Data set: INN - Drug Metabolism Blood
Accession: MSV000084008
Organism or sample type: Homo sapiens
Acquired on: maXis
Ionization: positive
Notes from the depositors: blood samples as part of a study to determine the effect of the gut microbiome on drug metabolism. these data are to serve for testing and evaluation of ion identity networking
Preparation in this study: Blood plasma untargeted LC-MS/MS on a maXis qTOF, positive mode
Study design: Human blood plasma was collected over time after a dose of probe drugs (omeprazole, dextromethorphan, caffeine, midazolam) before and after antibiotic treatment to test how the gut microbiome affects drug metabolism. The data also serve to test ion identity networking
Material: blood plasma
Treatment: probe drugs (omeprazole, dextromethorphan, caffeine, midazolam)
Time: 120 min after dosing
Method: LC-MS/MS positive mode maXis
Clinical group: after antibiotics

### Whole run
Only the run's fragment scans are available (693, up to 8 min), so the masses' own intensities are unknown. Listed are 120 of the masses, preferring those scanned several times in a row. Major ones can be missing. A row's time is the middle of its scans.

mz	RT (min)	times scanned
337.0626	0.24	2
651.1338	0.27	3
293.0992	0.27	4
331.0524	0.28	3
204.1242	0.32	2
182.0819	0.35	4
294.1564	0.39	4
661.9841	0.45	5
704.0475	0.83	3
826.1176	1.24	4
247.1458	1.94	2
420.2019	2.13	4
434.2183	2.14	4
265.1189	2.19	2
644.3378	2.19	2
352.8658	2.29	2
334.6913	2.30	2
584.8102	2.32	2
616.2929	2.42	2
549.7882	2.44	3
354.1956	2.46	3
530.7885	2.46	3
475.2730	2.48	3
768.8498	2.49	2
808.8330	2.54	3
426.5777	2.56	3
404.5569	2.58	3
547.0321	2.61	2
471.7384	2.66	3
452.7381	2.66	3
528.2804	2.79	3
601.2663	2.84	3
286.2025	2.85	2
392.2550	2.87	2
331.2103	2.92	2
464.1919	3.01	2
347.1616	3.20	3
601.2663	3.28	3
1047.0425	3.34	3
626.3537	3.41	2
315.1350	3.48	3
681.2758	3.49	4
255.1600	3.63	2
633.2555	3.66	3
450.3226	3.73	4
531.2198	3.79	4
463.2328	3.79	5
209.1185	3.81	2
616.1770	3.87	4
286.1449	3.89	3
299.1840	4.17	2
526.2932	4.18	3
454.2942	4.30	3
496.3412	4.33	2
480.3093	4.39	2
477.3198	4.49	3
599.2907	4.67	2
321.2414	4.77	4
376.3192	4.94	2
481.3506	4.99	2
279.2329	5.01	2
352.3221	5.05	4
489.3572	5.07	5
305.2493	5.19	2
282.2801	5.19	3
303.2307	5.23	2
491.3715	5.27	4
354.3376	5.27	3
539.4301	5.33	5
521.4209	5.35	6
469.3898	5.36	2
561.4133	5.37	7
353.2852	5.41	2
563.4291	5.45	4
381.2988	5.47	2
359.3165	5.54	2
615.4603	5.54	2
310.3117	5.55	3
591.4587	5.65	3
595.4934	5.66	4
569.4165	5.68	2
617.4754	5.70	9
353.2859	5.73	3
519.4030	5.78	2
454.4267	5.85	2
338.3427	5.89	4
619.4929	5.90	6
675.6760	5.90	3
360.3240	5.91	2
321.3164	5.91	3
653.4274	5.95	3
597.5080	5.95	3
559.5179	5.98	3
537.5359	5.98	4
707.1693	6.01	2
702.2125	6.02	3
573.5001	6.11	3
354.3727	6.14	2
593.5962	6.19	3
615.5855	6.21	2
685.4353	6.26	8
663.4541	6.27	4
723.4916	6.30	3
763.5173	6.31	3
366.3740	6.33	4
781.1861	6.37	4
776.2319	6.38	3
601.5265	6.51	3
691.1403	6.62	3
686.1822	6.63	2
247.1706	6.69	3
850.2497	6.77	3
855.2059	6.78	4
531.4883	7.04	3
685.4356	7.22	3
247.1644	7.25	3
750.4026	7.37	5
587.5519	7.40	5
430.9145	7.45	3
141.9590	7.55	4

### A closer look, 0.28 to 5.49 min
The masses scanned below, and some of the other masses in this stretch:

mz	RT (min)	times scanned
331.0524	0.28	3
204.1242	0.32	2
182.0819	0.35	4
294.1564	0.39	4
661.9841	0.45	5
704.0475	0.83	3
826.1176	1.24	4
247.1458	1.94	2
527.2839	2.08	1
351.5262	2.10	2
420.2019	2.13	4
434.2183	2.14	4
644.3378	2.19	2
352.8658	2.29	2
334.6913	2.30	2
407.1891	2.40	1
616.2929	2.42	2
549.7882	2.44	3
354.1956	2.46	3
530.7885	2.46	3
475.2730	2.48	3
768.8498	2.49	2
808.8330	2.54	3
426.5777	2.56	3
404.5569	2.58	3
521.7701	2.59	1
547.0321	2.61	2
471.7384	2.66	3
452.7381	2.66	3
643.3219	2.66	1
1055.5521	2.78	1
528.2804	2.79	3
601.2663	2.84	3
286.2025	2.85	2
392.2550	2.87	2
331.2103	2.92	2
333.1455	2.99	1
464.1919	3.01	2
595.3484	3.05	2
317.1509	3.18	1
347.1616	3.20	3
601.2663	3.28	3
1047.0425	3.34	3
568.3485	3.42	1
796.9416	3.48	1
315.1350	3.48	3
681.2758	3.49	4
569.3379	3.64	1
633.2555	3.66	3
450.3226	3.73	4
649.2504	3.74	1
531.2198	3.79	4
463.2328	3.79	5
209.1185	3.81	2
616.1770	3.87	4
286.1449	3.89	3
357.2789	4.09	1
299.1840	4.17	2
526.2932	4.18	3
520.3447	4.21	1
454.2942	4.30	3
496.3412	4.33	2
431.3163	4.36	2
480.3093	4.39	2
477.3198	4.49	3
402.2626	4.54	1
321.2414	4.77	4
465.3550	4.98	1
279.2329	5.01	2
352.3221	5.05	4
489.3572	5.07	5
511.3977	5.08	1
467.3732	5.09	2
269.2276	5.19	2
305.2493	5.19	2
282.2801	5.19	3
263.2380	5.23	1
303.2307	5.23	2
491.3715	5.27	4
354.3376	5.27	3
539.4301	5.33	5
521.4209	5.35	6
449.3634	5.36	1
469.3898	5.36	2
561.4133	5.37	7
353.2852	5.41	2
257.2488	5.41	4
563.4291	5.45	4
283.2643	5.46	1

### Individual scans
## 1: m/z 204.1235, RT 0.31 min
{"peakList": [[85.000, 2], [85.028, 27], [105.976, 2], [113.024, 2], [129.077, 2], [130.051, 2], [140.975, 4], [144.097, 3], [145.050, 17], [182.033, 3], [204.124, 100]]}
Ion formula C9H18NO4+; adduct and structure open.
Peaks: m/z 85.028 C4H5O2+; m/z 130.051 C5H8NO3+ (loss of C4H10O); m/z 145.050 C6H9O4+ (loss of C3H9N); m/z 204.124 C9H18NO4+ precursor

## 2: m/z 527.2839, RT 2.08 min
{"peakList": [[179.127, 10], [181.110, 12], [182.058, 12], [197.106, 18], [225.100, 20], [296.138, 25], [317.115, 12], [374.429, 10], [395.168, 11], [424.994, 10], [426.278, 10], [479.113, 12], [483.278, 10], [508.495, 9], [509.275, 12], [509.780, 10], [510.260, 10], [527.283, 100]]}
Candidate ion formulas, none certain: C28H39N4O6+ 0.23; C26H40N4NaO6+ 0.21; C29H37F2N4O3+ 0.11. Mass differences fit H2O to 509.275.

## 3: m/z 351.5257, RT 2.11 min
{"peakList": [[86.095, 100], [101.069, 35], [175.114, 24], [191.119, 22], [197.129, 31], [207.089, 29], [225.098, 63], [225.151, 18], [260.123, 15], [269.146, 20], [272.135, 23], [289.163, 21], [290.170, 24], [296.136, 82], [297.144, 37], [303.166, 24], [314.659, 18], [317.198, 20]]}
Fragments with one fitting formula: 101.069 C4H9N2O+, 86.095 C5H12N+. Commonly read as 86.095 (leucine or isoleucine immonium), though other structures fit.

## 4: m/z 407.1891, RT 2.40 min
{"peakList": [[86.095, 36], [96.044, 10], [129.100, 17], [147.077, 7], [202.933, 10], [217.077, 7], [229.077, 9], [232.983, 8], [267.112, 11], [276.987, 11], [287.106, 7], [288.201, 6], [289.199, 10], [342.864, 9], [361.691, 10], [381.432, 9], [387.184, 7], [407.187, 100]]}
Mass differences fit HF to 387.184. Fragments with one fitting formula: 86.095 C5H12N+. Commonly read as 86.095 (leucine or isoleucine immonium), though other structures fit.

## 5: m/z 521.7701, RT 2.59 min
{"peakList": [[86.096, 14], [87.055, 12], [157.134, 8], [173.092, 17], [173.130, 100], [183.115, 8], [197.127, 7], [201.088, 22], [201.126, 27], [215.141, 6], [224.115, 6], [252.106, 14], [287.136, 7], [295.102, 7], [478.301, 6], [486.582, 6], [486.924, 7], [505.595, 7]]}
Fragments with one fitting formula: 87.055 C3H7N2O+, 86.096 C5H12N+.

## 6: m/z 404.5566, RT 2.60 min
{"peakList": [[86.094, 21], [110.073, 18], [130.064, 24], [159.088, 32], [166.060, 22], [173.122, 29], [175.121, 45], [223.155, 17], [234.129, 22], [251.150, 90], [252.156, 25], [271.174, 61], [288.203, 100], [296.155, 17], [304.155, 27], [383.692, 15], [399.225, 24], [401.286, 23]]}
Fragments with one fitting formula: 86.094 C5H12N+. Commonly read as 86.094 (leucine or isoleucine immonium), though other structures fit.

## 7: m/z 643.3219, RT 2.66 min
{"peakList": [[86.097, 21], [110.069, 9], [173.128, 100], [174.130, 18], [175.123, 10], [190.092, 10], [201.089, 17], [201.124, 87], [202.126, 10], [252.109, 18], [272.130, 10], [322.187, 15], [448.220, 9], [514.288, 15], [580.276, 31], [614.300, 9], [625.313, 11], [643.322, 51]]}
Mass differences fit H2O to 625.313. Fragments with one fitting formula: 86.097 C5H12N+. Commonly read as 86.097 (leucine or isoleucine immonium), though other structures fit.

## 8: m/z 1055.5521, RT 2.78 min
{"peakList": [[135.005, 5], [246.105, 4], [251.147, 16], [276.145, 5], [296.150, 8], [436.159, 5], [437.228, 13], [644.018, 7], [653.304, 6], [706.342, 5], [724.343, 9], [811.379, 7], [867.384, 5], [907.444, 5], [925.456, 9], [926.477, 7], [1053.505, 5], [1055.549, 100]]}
Tentative composition C49H75N12O14+.

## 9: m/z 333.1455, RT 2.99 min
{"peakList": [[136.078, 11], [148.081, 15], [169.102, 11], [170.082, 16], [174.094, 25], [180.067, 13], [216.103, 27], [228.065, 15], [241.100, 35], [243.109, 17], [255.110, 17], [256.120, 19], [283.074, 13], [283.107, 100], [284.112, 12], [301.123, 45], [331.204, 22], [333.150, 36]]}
C17H21N2O5+; most likely C17H20N2O5 as [M+H]+. No structure assigned. A better scan would help confirm this.
Peaks: m/z 169.102 C13H13+; m/z 170.082 C8H12NO3+; m/z 216.103 C13H14NO2+; m/z 228.065 C13H10NO3+; m/z 255.110 C15H15N2O2+ (loss of C2H6O3); m/z 283.107 C16H15N2O3+

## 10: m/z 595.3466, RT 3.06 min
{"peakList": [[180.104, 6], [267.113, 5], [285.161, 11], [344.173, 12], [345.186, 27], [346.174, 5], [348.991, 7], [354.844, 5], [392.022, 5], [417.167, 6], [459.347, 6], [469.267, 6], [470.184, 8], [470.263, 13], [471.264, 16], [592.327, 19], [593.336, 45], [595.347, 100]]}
Tentative composition C33H45N4O6+. What was isolated is the M+2 isotope of that ion.

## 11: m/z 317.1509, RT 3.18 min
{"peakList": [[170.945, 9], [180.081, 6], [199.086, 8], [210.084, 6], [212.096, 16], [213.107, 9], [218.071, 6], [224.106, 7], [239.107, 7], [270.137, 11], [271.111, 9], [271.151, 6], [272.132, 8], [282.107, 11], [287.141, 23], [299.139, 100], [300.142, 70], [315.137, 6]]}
Tentative composition C17H21N2O4+.
Peaks: m/z 180.081 C13H10N+; m/z 199.086 C12H11N2O+; m/z 224.106 C15H14NO+ (loss of C2H7NO3); m/z 239.107 C16H15O2+ (loss of CH6N2O2); m/z 287.141 C16H19N2O3+ (loss of CH2O); m/z 299.139 C17H19N2O3+ (loss of H2O)

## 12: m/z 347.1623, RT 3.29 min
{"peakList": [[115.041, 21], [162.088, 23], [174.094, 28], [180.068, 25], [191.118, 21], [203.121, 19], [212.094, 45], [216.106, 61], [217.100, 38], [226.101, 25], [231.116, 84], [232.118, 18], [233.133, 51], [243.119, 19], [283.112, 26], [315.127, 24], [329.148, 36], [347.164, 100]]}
Candidate ion formulas, none certain: C15H27N2O5S+ 0.29. Mass differences fit H2O to 329.148.

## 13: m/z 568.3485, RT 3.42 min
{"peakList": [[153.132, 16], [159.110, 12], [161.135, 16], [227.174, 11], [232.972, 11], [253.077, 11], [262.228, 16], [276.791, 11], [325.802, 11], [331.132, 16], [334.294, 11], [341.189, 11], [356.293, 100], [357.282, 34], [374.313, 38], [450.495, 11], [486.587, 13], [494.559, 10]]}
Tentative composition C30H50NO9+.
Peaks: m/z 334.294 C18H40NO4+; m/z 356.293 C24H38NO+

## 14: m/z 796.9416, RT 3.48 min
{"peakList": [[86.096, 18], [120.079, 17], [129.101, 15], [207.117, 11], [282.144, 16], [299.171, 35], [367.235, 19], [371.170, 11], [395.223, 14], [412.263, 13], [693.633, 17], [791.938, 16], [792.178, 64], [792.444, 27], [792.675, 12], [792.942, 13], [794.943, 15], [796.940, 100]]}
Fragments with one fitting formula: 86.096 C5H12N+. Commonly read as 86.096 (leucine or isoleucine immonium), though other structures fit.

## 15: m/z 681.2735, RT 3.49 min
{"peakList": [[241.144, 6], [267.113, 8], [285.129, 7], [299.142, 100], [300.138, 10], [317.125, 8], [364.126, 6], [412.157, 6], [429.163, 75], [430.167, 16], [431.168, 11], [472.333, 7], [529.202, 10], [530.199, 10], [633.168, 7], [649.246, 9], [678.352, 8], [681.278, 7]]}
Candidate ion formulas, none certain: C33H45O15+ 0.22.

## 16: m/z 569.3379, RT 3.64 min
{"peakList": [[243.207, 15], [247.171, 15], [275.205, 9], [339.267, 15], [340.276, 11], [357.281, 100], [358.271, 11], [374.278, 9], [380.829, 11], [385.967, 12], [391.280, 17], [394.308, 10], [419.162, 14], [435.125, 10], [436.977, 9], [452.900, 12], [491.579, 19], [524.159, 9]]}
Ion formula C30H49O10+; adduct and structure open. A better scan would help confirm this.
Peaks: m/z 247.171 C16H23O2+; m/z 339.267 C24H35O+; m/z 357.281 C24H37O2+; m/z 391.280 C24H39O4+

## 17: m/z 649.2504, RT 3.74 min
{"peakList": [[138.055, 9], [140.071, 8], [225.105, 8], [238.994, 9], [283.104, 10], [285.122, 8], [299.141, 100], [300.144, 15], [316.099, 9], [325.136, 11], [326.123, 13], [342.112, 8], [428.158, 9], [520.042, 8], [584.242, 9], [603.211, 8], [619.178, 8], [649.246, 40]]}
No annotation.

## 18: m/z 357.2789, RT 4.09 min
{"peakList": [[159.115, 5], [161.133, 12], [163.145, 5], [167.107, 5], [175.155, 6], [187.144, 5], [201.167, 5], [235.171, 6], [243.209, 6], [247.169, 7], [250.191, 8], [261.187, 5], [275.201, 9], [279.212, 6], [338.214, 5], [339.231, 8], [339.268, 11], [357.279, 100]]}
Ion formula C24H37O2+; adduct and structure open.
Peaks: m/z 159.115 C12H15+; m/z 161.133 C12H17+; m/z 167.107 C10H15O2+; m/z 235.171 C15H23O2+; m/z 243.209 C18H27+; m/z 247.169 C16H23O2+; m/z 261.187 C17H25O2+ (loss of C7H12); m/z 275.201 C18H27O2+ (loss of C6H10); m/z 279.212 C21H27+; m/z 339.268 C24H35O+ (loss of H2O); m/z 357.279 C24H37O2+ precursor

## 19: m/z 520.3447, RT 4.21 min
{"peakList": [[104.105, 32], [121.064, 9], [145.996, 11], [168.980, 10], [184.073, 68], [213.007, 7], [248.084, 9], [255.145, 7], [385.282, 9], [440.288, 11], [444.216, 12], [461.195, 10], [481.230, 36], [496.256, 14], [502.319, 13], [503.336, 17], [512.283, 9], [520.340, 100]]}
Tentative composition C26H51NO7P+. Likely class: Glycerophospholipids.
Peaks: m/z 104.105 C5H14NO+; m/z 121.064 C8H9O+; m/z 385.282 C22H42O3P+; m/z 520.340 C26H51NO7P+ precursor

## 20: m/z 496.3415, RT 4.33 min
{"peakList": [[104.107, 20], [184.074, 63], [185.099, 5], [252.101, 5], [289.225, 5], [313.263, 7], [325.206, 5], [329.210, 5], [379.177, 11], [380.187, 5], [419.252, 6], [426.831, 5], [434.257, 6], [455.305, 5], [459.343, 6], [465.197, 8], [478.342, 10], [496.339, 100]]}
LPC 16:0, C24H50NO7P, [M+H]+; lysophosphatidylcholine by its class-specific fragments. Branching and the place of the chain on the backbone are not determined.
Peaks: m/z 104.107 C5H14NO+; m/z 329.210 C14H34O6P+; m/z 419.252 C21H40O6P+; m/z 496.339 C24H51NO7P+ precursor

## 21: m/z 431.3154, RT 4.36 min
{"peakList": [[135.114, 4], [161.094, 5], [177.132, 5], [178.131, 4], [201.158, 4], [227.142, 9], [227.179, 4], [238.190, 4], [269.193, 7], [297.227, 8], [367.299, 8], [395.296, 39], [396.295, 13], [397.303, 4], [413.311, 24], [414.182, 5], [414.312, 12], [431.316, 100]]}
Ion formula C27H43O4+; adduct and structure open.
Peaks: m/z 161.094 C11H13O+; m/z 227.142 C16H19O+; m/z 227.179 C17H23+; m/z 367.299 C26H39O+ (loss of CH2O2 + H2O); m/z 395.296 C27H39O2+ (loss of 2 H2O); m/z 431.316 C27H43O4+ precursor

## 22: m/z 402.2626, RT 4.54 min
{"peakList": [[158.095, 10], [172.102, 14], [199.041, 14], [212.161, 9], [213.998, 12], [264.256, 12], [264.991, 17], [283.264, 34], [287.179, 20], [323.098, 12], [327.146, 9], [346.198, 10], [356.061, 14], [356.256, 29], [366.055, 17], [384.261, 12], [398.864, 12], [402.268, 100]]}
Mass differences fit CH2O2 to 356.256, C4H8 to 346.198.

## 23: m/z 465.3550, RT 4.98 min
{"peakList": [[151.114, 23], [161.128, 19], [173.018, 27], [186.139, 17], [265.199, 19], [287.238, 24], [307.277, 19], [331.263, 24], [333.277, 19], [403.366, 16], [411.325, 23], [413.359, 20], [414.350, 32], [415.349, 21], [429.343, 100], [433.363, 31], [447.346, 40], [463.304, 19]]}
Ion formula C28H49O5+; adduct and structure open. A better scan would help confirm this. Some main peaks are unassigned, so the spectrum may be mixed.

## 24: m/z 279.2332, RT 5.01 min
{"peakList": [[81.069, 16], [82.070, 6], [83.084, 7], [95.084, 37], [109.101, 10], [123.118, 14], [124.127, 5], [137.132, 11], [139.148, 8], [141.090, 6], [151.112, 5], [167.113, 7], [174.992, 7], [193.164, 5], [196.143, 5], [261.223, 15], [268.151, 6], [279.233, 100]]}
Ion formula C18H31O2+; adduct and structure open.
Peaks: m/z 81.069 C6H9+; m/z 83.084 C6H11+; m/z 95.084 C7H11+; m/z 109.101 C8H13+; m/z 123.118 C9H15+; m/z 137.132 C10H17+; m/z 139.148 C10H19+; m/z 141.090 C8H13O2+; m/z 151.112 C10H15O+; m/z 261.223 C18H29O+ (loss of H2O); m/z 279.233 C18H31O2+ precursor

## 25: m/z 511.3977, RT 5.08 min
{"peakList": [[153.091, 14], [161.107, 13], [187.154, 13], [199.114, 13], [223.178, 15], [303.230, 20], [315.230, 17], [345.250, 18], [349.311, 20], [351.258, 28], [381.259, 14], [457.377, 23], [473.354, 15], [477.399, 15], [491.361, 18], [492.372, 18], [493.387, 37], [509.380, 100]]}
Mass differences fit H2O to 493.387.

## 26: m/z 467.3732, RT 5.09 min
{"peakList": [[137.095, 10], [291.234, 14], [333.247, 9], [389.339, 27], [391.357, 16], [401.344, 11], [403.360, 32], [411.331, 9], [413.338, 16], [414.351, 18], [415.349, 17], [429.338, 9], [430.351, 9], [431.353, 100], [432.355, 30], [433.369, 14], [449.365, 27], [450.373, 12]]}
Tentative composition C28H51O5+.
Chance of each structure for C28H50O5 [M+H]+: CC(C)C(C)CCC(C)C1CC(O)C2C3C(O)C(O)C4(O)CC(O)CCC4(C)C3CCC12C 0.14; CC(CCC(C)C(C)(C)O)C1CCC2C3CC(O)C4(O)CC(O)CC(O)C4(C)C3CCC12C 0.06; none of these 0.80
Peaks: m/z 137.095 C9H13O+; m/z 291.234 C19H31O2+; m/z 389.339 C26H45O2+ (loss of C2H6O3); m/z 391.357 C26H47O2+ (loss of C2H4O3); m/z 401.344 C27H45O2+; m/z 403.360 C27H47O2+ (loss of CH2O2 + H2O); m/z 413.338 C28H45O2+ (loss of 3 H2O); m/z 431.353 C28H47O3+ (loss of 2 H2O); m/z 449.365 C28H49O4+ (loss of H2O)

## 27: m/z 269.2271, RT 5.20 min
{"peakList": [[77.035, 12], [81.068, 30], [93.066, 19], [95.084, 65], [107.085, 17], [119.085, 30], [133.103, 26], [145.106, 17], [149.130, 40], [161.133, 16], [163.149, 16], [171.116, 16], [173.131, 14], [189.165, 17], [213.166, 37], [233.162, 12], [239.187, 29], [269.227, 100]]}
Tentative composition C20H29+.

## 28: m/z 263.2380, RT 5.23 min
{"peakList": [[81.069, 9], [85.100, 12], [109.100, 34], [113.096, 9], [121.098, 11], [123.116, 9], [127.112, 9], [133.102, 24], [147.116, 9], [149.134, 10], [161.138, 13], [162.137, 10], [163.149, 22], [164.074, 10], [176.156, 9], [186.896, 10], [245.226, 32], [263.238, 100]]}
Ion formula C18H31O+; adduct and structure open.
Peaks: m/z 81.069 C6H9+; m/z 85.100 C6H13+; m/z 109.100 C8H13+; m/z 113.096 C7H13O+; m/z 123.116 C9H15+; m/z 127.112 C8H15O+; m/z 133.102 C10H13+; m/z 147.116 C11H15+; m/z 163.149 C12H19+; m/z 245.226 C18H29+ (loss of H2O); m/z 263.238 C18H31O+ precursor

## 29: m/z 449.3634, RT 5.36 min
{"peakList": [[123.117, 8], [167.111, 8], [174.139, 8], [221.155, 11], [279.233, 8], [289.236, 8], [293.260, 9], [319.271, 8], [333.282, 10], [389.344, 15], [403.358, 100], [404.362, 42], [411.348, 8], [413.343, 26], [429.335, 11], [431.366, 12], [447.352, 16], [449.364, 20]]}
Tentative composition C28H49O4+.
Peaks: m/z 123.117 C9H15+; m/z 221.155 C14H21O2+; m/z 279.233 C18H31O2+; m/z 289.236 C16H33O4+; m/z 389.344 C26H45O2+ (loss of C2H4O2); m/z 403.358 C27H47O2+ (loss of CH2O2); m/z 411.348 C25H47O4+ (loss of C3H2); m/z 413.343 C28H45O2+ (loss of 2 H2O); m/z 449.364 C28H49O4+ precursor

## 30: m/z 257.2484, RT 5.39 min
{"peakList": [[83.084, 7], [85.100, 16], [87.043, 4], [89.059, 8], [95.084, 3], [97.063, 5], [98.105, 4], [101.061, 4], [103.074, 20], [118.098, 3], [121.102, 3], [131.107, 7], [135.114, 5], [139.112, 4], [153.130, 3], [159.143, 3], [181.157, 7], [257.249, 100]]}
Ion formula C16H33O2+; adduct and structure open. Likely class: Fatty Acyls.
Chance of each structure for C16H32O2 [M+H]+: Methyl pentadecanoate, CCCCCCCCCCCCCCC(=O)OC 0.25; Tetradecyl acetate, CCCCCCCCCCCCCCOC(C)=O 0.05; Ethyl myristate, CCCCCCCCCCCCCC(=O)OCC 0.03; none of these 0.67
Peaks: m/z 83.084 C6H11+; m/z 85.100 C6H13+; m/z 87.043 C4H7O2+; m/z 95.084 C7H11+; m/z 97.063 C6H9O+; m/z 101.061 C5H9O2+; m/z 103.074 C5H11O2+; m/z 121.102 C9H13+; m/z 131.107 C7H15O2+; m/z 139.112 C9H15O+; m/z 257.249 C16H33O2+ precursor

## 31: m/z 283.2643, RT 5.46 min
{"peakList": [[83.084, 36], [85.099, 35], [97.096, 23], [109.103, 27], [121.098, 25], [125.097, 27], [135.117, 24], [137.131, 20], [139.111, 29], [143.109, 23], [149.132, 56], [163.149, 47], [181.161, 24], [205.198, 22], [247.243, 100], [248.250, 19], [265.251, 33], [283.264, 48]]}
Ion formula C18H35O2+; adduct and structure open.
Peaks: m/z 83.084 C6H11+; m/z 125.097 C8H13O+; m/z 135.117 C10H15+; m/z 137.131 C10H17+; m/z 139.111 C9H15O+; m/z 149.132 C11H17+; m/z 247.243 C18H31+ (loss of 2 H2O); m/z 265.251 C18H33O+ (loss of H2O); m/z 283.264 C18H35O2+ precursor

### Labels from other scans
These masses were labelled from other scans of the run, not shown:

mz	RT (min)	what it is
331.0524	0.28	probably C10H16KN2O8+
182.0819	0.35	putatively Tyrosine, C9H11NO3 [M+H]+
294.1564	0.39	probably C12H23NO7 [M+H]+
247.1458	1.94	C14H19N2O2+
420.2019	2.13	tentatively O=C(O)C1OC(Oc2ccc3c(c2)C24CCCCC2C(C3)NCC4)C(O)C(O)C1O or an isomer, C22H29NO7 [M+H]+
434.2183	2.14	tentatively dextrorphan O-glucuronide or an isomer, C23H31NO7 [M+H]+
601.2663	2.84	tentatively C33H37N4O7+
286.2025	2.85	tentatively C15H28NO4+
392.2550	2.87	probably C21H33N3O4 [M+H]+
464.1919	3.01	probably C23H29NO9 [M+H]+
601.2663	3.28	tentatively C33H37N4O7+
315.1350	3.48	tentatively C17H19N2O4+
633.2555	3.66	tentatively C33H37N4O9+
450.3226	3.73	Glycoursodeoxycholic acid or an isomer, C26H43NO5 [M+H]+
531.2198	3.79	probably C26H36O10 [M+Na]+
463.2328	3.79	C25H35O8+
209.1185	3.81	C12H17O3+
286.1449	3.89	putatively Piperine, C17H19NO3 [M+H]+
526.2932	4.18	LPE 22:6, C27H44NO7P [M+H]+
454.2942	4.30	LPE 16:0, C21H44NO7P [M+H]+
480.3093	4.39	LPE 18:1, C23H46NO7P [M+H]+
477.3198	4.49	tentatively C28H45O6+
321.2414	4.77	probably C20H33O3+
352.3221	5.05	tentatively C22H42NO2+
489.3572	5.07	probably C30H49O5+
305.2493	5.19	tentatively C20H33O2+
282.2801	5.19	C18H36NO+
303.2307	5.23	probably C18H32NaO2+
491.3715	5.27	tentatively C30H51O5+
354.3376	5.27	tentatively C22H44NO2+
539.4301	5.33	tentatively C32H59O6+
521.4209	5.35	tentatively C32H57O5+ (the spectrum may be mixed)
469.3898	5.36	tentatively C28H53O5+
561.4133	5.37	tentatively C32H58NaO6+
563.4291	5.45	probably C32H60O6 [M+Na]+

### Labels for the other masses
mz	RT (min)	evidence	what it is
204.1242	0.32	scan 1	C9H18NO4+
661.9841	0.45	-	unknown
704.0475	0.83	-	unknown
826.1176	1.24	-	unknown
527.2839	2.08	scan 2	unknown
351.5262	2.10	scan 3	unknown
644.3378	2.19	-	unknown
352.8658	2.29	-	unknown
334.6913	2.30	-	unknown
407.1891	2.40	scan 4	unknown
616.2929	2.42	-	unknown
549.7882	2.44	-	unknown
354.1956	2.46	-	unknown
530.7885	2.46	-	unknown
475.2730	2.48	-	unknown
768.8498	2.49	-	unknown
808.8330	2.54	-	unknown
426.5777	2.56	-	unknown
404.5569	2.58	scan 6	unknown
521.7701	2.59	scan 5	unknown
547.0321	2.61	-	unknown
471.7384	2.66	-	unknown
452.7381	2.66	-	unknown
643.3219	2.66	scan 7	unknown
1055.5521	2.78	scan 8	tentatively C49H75N12O14+
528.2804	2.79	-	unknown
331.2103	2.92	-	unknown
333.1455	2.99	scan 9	probably C17H20N2O5 [M+H]+
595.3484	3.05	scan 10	perhaps an isotope peak of C33H45N4O6+
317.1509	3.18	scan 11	tentatively C17H21N2O4+
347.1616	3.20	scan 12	unknown
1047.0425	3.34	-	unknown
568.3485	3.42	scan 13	tentatively C30H50NO9+
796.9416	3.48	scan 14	unknown
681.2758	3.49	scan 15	unknown
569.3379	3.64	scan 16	probably C30H49O10+
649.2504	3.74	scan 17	unknown
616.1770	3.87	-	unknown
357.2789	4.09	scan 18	C24H37O2+
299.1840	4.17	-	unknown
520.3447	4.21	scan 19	tentatively C26H51NO7P+
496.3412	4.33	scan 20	LPC 16:0, C24H50NO7P [M+H]+
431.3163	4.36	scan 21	C27H43O4+
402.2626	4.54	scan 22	unknown
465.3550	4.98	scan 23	probably C28H49O5+ (the spectrum may be mixed)
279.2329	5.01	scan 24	C18H31O2+
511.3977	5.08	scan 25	unknown
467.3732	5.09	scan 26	tentatively C28H51O5+
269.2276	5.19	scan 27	tentatively C20H29+
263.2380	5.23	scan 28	C18H31O+
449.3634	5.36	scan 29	tentatively C28H49O4+
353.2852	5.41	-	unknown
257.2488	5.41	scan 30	C16H33O2+
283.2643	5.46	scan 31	C18H35O2+